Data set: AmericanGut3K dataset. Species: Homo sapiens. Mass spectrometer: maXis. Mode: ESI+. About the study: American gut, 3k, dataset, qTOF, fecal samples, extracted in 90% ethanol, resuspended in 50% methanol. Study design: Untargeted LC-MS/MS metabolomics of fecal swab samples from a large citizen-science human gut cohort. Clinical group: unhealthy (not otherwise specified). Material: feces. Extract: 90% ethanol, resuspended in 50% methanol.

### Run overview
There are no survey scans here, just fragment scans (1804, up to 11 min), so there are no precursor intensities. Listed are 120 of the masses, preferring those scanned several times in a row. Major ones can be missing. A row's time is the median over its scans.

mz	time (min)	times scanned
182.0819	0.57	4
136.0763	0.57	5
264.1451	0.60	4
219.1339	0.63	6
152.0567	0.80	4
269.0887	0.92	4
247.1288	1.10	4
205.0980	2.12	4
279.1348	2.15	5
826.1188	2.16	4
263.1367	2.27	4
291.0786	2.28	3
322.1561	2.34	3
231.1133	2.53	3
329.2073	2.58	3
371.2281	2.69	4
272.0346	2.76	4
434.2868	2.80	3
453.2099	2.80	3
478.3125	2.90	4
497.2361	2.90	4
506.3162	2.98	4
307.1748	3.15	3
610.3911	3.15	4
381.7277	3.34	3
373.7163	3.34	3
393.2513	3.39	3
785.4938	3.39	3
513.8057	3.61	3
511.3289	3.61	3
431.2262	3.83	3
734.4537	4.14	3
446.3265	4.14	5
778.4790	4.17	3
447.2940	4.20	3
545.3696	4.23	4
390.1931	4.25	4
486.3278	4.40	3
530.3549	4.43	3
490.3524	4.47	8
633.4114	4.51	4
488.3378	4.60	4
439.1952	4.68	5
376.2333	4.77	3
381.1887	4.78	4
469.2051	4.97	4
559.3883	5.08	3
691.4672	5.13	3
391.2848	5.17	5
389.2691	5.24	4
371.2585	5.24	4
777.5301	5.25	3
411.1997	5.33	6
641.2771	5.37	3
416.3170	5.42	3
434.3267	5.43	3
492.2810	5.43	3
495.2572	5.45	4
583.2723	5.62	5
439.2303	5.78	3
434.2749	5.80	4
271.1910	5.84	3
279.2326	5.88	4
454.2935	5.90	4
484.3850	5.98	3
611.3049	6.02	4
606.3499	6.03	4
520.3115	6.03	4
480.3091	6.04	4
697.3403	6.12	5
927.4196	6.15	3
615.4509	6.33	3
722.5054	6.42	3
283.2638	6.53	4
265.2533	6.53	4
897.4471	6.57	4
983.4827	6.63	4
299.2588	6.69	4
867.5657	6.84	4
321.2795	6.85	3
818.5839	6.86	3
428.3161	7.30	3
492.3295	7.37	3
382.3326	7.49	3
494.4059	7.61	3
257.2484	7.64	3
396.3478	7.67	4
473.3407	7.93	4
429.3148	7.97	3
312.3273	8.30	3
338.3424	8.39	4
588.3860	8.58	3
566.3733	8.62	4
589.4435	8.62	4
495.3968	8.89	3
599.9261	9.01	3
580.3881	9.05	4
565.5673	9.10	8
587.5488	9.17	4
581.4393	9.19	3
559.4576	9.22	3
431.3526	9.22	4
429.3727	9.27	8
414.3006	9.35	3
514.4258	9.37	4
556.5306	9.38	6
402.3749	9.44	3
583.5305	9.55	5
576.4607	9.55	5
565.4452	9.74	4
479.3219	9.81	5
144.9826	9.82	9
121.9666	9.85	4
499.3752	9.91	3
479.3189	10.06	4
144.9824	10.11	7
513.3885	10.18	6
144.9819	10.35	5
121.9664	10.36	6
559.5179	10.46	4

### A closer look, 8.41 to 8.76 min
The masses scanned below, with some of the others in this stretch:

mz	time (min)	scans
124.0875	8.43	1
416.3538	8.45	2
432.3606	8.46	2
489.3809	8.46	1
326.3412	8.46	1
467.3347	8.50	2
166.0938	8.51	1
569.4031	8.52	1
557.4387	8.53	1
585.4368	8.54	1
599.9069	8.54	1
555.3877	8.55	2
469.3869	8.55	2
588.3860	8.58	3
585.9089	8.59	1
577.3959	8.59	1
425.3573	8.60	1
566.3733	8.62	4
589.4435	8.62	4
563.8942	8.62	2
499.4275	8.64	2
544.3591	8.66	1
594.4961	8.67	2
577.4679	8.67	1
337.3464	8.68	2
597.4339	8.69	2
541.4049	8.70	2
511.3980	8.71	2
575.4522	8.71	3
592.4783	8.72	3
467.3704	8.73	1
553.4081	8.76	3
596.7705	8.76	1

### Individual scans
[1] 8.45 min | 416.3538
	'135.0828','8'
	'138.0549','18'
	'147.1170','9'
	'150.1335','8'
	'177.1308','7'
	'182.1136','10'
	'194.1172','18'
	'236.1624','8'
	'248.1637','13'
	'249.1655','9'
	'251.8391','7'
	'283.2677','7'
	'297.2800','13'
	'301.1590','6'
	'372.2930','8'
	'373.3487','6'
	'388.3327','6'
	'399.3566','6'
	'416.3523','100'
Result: Best ion formula, uncertain: C27H46NO2+. Estimated probability 0.79.
Peak formulas, by exact mass:
- 416.3523 = precursor
- 388.3327 = C26H44O2+•
- 373.3487 = C26H45O+ (loss of HNCO)
- 372.2930 = C24H38NO2+ (loss of C3H8)
- 297.2800 = C19H37O2+ (loss of C8H9N)
- 248.1637 = C15H22NO2+ (loss of C12H24)
- 194.1172 = C11H16NO2+
- 147.1170 = C11H15+
- 138.0549 = C7H8NO2+
Structure candidates for C27H45NO2 [M+H]+, most likely first:
- N-[2-(4-methoxyphenyl)ethyl]octadec-9-enamide, CCCCCCCCC=CCCCCCCCC(=O)NCCc1ccc(OC)cc1, p=0.14
- Tomatidine, CC1CCC2(NC1)OC1CC3C4CCC5CC(O)CCC5(C)C4CCC3(C)C1C2C, p=0.04
- other, p=0.82

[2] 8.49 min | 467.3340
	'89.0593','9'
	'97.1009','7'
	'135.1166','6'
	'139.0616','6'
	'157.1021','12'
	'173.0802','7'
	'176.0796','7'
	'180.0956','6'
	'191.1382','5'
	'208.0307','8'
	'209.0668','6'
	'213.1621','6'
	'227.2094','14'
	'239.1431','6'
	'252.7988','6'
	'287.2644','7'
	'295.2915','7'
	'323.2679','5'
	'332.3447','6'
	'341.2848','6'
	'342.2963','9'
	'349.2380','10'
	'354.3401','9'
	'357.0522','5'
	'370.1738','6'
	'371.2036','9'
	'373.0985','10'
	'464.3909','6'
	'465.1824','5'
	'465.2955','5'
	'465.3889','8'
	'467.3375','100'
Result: Best ion formula, uncertain: C27H47O6+. This scan alone may not settle the call.

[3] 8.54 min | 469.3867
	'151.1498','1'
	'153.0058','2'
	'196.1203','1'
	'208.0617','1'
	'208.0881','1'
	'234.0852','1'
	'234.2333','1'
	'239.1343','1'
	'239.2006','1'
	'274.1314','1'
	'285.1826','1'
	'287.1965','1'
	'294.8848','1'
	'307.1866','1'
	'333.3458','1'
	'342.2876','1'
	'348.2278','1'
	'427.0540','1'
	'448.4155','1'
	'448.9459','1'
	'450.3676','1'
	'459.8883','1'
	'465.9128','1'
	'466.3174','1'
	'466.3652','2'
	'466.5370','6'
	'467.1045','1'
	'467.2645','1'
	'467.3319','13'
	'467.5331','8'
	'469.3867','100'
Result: Best ion formula, uncertain: C26H54NaO5+. This ion alone may not settle the call.

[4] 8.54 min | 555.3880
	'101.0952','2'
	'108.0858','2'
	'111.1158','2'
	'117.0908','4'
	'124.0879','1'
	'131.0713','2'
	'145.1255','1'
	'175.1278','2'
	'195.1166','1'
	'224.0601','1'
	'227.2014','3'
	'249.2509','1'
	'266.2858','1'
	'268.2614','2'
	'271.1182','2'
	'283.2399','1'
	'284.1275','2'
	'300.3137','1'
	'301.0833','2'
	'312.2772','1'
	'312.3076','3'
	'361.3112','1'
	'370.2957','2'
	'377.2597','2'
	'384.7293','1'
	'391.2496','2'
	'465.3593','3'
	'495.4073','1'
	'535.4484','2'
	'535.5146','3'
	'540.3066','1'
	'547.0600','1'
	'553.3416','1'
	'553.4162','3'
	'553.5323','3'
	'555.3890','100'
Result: Ion formula C29H56NaO8+; adduct and structure open. This ion alone may not settle the call.

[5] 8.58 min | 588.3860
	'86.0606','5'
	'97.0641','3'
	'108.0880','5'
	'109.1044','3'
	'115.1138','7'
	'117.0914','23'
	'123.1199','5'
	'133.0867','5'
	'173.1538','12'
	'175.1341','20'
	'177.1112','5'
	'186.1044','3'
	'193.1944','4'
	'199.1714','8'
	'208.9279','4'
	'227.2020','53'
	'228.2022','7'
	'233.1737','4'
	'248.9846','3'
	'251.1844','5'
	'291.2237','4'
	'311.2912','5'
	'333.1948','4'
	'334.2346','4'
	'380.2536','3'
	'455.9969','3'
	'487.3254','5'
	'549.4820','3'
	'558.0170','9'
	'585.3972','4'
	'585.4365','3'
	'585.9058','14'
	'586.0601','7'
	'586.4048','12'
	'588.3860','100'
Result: Fragments with one fitting formula: 86.0606 C4H8NO+.

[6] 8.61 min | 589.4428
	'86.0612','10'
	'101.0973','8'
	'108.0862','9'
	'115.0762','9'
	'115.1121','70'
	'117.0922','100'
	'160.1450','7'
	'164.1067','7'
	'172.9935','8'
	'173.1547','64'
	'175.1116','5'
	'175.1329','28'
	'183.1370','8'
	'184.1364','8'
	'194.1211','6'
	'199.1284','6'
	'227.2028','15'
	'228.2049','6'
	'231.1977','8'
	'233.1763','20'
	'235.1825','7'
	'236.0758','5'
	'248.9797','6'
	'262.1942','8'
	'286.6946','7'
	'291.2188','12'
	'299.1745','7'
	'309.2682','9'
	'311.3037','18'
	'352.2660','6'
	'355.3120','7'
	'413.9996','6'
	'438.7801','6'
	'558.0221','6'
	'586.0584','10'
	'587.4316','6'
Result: Best ion formula, uncertain: C36H61O6+. This scan alone may not settle the call. Estimated probability 0.56.
Peak formulas, by exact mass:
- 291.2188 = C15H31O5+
- 233.1763 = C12H25O4+
- 231.1977 = C13H27O3+
- 227.2028 = C14H27O2+
- 175.1329 = C9H19O3+
- 175.1116 = C12H15O+
- 173.1547 = C10H21O2+
- 117.0922 = C6H13O2+
- 115.1121 = C7H15O+
- 115.0762 = C6H11O2+
- 101.0973 = C6H13O+

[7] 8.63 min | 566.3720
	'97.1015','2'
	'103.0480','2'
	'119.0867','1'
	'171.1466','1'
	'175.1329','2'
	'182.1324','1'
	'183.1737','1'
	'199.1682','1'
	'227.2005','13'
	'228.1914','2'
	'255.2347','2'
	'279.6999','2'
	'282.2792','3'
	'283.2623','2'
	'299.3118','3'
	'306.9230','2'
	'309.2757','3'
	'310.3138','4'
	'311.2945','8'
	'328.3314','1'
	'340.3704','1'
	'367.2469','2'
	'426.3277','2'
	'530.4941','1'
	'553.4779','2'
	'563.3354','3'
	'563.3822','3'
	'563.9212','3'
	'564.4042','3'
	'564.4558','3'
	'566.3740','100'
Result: Fragments with one fitting formula: 119.0867 C9H11+, 97.1015 C7H13+.

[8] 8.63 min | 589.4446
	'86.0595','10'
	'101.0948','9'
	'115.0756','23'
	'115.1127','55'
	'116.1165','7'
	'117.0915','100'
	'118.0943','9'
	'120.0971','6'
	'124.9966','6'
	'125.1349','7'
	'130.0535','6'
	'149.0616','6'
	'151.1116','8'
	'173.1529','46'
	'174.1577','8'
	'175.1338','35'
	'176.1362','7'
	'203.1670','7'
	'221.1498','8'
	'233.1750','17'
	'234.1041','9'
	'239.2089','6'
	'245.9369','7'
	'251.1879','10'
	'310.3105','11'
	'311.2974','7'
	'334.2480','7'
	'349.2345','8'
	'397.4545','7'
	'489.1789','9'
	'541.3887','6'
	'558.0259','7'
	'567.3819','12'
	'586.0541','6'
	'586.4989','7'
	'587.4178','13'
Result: Best ion formula, uncertain: C36H61O6+. This scan alone may not settle the call. Estimated probability 0.69.
Peak formulas, by exact mass:
- 541.3887 = C34H53O5+
- 311.2974 = C20H39O2+
- 233.1750 = C12H25O4+
- 175.1338 = C9H19O3+
- 173.1529 = C10H21O2+
- 151.1116 = C10H15O+
- 117.0915 = C6H13O2+
- 115.1127 = C7H15O+
- 115.0756 = C6H11O2+

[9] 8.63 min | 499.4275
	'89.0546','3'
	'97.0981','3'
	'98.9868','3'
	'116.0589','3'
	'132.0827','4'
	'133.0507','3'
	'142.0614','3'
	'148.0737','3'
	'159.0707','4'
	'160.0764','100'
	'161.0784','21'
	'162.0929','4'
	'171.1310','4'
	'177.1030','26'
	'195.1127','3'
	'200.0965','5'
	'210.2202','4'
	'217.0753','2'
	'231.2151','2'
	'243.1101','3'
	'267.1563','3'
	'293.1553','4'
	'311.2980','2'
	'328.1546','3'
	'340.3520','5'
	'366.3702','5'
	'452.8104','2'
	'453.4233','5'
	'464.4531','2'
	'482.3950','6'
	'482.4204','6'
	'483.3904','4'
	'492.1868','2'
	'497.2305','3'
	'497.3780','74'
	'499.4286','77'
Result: Likely N-behenoyl-5-hydroxytryptamide, CCCCCCCCCCCCCCCCCCCCCC(=O)NCCc1c[nH]c2ccc(O)cc12 or a close isomer (C32H54N2O2, [M+H]+). Estimated probability 0.80.
Peak formulas, by exact mass:
- 499.4286 = precursor
- 453.4233 = C31H53N2+ (loss of CH2O2)
- 177.1030 = C10H13N2O+
- 162.0929 = C10H12NO+
- 160.0764 = C10H10NO+

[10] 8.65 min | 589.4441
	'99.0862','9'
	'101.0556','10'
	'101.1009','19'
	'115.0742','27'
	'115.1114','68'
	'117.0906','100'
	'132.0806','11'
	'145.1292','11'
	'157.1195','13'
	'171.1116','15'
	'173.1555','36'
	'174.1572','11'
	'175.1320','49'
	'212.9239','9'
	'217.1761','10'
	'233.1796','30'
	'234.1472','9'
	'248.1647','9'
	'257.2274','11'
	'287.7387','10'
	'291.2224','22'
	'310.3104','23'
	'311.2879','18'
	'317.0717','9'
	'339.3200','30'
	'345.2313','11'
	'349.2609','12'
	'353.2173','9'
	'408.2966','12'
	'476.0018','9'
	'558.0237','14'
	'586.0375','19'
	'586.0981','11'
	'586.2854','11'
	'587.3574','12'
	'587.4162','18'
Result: Best ion formula, uncertain: C36H61O6+. This scan alone may not settle the call.

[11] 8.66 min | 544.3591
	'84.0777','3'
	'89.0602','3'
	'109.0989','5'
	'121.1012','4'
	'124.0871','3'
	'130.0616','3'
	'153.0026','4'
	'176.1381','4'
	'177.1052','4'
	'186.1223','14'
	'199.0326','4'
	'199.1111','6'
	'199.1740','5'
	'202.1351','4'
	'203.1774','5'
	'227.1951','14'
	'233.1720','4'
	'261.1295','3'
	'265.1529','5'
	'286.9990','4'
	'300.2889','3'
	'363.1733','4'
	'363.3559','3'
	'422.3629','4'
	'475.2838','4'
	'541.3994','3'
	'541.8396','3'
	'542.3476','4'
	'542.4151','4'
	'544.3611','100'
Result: Fragments with one fitting formula: 121.1012 C9H13+, 89.0602 C4H9O2+.

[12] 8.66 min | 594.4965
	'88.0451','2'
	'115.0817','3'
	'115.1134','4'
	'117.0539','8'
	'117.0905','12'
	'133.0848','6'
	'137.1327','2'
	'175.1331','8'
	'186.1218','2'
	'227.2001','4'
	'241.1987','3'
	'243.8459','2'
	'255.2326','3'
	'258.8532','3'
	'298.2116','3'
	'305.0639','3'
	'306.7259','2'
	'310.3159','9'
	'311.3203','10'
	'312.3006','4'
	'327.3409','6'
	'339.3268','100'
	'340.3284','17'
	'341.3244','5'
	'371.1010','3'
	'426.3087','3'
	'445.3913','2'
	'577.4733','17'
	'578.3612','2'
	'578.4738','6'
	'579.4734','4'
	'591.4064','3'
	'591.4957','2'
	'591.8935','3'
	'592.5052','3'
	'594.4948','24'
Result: Likely formula C32H64O8 ([M+NH4]+, ion C32H68NO8+). Some main peaks are unassigned, so the spectrum may be mixed.

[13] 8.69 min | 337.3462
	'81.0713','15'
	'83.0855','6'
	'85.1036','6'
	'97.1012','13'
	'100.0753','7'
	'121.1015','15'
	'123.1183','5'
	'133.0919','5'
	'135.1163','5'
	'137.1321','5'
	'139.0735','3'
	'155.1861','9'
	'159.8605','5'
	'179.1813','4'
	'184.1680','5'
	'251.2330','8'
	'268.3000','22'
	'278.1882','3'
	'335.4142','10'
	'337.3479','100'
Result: Best ion formula, uncertain: C23H45O+. This scan alone may not settle the call.

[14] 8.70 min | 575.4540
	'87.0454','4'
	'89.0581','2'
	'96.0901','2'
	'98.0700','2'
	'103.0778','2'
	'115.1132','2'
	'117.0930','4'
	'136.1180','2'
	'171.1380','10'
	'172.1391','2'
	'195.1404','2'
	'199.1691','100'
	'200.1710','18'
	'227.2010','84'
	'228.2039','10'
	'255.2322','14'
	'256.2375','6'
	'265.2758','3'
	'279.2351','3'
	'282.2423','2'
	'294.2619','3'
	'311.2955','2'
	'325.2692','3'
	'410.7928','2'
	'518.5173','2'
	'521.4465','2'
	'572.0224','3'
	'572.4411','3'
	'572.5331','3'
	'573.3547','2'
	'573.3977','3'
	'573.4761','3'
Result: Tentatively CCCCCCCCCCCC(=O)OCCOCCOCCOCCOCCOC(=O)CCCCCCCCC or a related isomer (C32H62O8, [M+H]+). Estimated probability 0.69.
Peak formulas, by exact mass:
- 255.2322 = C16H31O2+
- 227.2010 = C14H27O2+
- 199.1691 = C12H23O2+
- 171.1380 = C10H19O2+

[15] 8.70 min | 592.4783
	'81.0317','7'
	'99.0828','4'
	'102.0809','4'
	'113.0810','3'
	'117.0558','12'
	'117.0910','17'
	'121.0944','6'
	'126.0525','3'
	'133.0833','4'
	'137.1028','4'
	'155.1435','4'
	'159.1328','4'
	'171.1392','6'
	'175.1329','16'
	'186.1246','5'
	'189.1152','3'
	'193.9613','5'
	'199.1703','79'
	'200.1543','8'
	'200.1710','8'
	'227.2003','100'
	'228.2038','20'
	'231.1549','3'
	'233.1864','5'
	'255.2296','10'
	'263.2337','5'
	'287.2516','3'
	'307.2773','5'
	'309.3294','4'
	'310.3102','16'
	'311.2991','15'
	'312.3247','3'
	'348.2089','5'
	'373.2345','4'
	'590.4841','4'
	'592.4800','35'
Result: Appears at about the same time as scan 14, and together they fit one molecule, C32H62O8, as [M+H]+ there and [M+NH4]+ here. That would make the ion C32H66NO8+.
Peak formulas, by exact mass:
- 592.4800 = precursor
- 310.3102 = C20H40NO+
- 227.2003 = C14H27O2+
- 199.1703 = C12H23O2+
- 175.1329 = C9H19O3+
- 171.1392 = C10H19O2+
- 155.1435 = C10H19O+
- 117.0910 = C6H13O2+
- 117.0558 = C5H9O3+

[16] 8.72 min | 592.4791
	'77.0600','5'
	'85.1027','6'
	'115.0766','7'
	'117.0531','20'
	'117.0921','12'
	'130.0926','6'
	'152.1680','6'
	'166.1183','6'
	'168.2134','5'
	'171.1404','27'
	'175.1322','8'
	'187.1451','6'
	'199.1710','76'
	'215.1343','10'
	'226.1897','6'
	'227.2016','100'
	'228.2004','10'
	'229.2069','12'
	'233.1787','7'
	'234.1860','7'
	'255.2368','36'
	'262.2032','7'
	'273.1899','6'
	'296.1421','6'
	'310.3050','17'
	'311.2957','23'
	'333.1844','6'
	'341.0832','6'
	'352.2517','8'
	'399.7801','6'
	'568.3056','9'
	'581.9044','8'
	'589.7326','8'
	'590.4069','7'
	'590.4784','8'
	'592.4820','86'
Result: Appears at about the same time as scan 14, and the two masses fit one molecule, C32H62O8, as [M+H]+ there and [M+NH4]+ here. The ion is then C32H66NO8+.
Peak formulas, by exact mass:
- 311.2957 = C20H39O2+
- 262.2032 = C13H28NO4+
- 234.1860 = C15H24NO+
- 227.2016 = C14H27O2+
- 199.1710 = C12H23O2+
- 175.1322 = C9H19O3+
- 117.0921 = C6H13O2+
- 115.0766 = C6H11O2+
- 77.0600 = C3H9O2+

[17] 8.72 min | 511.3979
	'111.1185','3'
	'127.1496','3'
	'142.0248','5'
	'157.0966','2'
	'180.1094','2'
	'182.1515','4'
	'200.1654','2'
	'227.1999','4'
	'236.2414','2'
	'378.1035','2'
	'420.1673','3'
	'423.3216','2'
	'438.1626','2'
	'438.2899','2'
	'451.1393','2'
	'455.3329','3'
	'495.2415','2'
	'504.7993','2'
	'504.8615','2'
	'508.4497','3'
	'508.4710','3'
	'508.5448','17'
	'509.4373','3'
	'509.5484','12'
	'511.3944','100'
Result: Best ion formula, uncertain: C28H56NaO6+. This scan alone may not settle the call.

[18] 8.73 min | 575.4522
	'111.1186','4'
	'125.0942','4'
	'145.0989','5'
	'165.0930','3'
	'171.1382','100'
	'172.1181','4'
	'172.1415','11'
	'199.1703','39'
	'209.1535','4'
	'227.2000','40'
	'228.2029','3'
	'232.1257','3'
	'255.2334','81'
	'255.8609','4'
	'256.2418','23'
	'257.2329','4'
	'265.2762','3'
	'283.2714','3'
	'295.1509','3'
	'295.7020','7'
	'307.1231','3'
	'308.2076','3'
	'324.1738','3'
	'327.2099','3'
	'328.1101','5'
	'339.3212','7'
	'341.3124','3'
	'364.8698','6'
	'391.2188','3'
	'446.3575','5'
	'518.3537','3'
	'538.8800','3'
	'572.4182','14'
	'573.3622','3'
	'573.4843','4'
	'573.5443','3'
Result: Best ion formula, uncertain: C32H63O8+. Estimated probability 0.64.
Peak formulas, by exact mass:
- 255.2334 = C16H31O2+
- 227.2000 = C14H27O2+
- 209.1535 = C13H21O2+
- 199.1703 = C12H23O2+
- 171.1382 = C10H19O2+
Structure candidates for C32H62O8 [M+H]+, most likely first:
- CCCCCCCCCCCCCC(=O)OCCOCCOCCOCCOCCOC(=O)CCCCCCC (in silico), p=0.16
- other, p=0.84

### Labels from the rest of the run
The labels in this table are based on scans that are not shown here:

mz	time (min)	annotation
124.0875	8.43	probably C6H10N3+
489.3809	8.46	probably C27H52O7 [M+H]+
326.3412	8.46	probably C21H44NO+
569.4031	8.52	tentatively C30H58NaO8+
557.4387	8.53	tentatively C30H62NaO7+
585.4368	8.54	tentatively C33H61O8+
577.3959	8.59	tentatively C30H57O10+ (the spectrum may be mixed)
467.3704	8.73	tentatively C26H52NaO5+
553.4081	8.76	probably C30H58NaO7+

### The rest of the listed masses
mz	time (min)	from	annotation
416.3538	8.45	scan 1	tentatively C27H46NO2+
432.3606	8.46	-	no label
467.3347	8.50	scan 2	tentatively C27H47O6+
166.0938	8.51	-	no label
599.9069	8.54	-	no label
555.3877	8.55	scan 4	probably C29H56NaO8+
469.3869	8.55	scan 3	tentatively C26H54NaO5+
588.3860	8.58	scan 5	no label
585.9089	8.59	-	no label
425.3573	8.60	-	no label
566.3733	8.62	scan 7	no label
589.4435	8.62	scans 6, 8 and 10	tentatively C36H61O6+
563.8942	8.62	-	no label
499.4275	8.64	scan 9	likely N-behenoyl-5-hydroxytryptamide or an isomer, C32H54N2O2 [M+H]+
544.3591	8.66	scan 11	no label
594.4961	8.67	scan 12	probably C32H64O8 [M+NH4]+ (the spectrum may be mixed)
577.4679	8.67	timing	probably [M+H]+ of the molecule that gives 594.4961 (C32H64O8)
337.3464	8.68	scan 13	tentatively C23H45O+
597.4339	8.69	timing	probably [M+Na]+ of the molecule that gives 575.4522 (C32H62O8), usually a lab contaminant
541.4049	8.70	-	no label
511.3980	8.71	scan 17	tentatively C28H56NaO6+
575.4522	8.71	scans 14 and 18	tentatively CCCCCCCCCCCC(=O)OCCOCCOCCOCCOCCOC(=O)CCCCCCCCC or an isomer, C32H62O8 [M+H]+, usually a lab contaminant
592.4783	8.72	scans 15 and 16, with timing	probably [M+NH4]+ of the molecule that gives 575.4522 (C32H62O8), usually a lab contaminant
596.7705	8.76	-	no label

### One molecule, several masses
- At 8.67 min, 2 masses probably come from one molecule, C32H64O8: 594.4961 [M+NH4]+ and 577.4679 [M+H]+.
- At 8.71 min, 3 masses probably come from one molecule, tentatively CCCCCCCCCCCC(=O)OCCOCCOCCOCCOCCOC(=O)CCCCCCCCC or an isomer (C32H62O8), usually a lab contaminant: 575.4522 [M+H]+, 597.4339 [M+Na]+ and 592.4783 [M+NH4]+.